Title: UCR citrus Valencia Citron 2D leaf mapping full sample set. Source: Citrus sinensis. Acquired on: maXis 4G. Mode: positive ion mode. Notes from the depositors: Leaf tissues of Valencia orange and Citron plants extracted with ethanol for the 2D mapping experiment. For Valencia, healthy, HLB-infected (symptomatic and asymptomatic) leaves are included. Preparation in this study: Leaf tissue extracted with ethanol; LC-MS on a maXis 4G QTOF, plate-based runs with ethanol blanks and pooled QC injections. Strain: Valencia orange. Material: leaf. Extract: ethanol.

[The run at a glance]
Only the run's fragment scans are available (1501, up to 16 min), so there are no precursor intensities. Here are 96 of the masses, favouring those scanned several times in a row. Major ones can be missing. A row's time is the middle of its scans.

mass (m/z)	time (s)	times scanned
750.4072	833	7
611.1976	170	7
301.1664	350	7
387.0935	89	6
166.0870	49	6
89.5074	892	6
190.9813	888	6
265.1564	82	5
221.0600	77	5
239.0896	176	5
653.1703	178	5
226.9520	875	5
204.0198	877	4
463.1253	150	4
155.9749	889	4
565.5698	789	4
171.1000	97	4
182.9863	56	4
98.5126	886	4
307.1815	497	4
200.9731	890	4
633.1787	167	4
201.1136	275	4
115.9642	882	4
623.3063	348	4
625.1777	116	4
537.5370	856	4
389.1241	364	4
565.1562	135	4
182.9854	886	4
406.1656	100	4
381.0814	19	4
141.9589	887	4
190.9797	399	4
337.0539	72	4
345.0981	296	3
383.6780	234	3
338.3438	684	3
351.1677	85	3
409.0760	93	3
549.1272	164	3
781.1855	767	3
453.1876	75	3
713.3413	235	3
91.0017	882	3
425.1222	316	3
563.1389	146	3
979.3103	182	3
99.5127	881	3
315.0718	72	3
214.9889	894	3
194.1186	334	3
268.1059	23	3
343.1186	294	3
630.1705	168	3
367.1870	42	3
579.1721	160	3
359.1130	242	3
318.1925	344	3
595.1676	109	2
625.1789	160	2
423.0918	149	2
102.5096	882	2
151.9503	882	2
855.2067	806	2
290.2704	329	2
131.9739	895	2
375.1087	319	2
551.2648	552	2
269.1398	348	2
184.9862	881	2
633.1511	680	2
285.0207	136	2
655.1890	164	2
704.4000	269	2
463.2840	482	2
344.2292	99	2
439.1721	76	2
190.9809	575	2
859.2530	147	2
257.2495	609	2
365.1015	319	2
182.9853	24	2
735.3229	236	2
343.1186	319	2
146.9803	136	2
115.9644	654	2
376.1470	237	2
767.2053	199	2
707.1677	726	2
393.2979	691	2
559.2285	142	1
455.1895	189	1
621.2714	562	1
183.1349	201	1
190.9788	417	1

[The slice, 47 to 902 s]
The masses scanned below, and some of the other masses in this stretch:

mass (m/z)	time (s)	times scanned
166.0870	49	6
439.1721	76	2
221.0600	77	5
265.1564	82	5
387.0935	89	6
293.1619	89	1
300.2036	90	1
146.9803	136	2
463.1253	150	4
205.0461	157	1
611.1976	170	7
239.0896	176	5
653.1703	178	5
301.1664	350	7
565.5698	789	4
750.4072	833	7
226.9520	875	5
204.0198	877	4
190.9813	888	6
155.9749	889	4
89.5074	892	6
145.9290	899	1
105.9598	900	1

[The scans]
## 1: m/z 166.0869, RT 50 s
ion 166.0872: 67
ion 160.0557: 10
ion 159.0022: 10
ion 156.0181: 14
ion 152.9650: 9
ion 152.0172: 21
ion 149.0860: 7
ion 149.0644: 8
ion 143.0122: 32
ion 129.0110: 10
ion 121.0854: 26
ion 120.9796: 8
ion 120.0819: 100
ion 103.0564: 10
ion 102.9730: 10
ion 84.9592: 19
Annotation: Losses from the precursor: CH2O2 to 120.0819. The ion is C9H12NO2+.

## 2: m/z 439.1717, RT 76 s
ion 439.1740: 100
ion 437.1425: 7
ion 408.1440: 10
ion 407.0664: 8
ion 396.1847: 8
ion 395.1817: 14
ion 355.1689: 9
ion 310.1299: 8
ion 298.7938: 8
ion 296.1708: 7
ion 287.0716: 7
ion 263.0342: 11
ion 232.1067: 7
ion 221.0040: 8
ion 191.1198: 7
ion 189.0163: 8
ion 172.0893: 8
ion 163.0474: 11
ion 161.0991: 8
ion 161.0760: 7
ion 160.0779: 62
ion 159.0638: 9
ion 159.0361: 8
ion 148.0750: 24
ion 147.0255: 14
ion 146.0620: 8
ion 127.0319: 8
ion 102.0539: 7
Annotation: Losses from the precursor: CO2 to 395.1817, C5H7NO3 to 310.1299. No confident formula. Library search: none.

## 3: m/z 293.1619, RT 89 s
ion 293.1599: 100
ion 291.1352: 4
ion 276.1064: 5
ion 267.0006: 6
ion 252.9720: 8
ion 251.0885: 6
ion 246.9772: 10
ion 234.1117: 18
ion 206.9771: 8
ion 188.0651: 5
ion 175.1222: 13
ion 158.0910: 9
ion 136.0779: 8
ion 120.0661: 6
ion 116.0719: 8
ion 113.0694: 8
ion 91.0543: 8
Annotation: Likely formula C14H20N4O3 ([M+H]+, ion C14H21N4O3+).

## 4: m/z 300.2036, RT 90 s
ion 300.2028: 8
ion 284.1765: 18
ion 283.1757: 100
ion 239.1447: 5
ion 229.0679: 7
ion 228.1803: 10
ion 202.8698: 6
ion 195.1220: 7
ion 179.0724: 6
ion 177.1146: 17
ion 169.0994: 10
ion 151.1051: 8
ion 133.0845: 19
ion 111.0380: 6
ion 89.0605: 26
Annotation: Losses from the precursor: NH3 to 283.1757. Best ion formula, uncertain: C12H30NO7+. Another ion of the same compound would help confirm this.

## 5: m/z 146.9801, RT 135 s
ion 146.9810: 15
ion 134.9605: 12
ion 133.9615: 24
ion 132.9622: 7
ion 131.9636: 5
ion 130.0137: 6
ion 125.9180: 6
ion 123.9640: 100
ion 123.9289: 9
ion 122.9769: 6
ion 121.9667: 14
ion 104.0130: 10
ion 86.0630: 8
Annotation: Likely inorganic or metal-containing ion.

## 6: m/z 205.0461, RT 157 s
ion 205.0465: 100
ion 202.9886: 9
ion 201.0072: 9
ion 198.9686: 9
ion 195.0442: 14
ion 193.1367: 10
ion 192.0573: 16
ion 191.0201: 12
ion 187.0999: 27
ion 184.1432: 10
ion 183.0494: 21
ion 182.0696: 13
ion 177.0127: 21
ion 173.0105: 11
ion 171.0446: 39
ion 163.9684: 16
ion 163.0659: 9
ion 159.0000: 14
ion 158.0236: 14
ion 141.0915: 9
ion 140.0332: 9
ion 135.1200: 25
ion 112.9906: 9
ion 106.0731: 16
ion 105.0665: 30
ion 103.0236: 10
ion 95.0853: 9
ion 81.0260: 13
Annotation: No confident formula. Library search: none.

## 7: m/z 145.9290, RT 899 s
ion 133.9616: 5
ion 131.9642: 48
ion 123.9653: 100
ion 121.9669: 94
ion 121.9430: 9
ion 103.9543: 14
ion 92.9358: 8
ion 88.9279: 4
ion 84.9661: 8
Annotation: Likely inorganic or metal-containing ion.

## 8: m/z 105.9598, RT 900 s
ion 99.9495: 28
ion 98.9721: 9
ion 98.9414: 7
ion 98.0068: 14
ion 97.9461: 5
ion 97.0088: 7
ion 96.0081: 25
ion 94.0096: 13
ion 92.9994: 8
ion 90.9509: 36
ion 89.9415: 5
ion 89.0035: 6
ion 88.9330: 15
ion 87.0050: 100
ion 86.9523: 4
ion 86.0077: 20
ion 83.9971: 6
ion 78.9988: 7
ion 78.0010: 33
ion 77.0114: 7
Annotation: Losses from the precursor: NH3 to 88.9330. No confident formula. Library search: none.

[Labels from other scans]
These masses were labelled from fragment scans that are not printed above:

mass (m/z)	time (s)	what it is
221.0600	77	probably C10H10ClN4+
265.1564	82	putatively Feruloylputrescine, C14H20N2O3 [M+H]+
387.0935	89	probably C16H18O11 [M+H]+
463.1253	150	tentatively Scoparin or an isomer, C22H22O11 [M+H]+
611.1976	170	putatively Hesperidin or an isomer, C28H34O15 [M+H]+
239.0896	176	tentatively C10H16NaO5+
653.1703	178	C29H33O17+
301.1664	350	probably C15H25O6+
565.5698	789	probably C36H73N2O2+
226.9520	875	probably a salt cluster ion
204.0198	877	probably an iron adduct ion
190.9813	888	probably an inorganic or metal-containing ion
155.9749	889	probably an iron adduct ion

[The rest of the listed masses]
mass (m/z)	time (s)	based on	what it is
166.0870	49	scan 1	probably C9H12NO2+
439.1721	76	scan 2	unknown
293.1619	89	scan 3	probably C14H20N4O3 [M+H]+
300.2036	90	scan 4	tentatively C12H30NO7+
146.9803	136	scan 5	probably an inorganic or metal-containing ion
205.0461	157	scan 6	unknown
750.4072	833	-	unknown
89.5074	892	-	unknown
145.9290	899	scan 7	probably an inorganic or metal-containing ion
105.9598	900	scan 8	unknown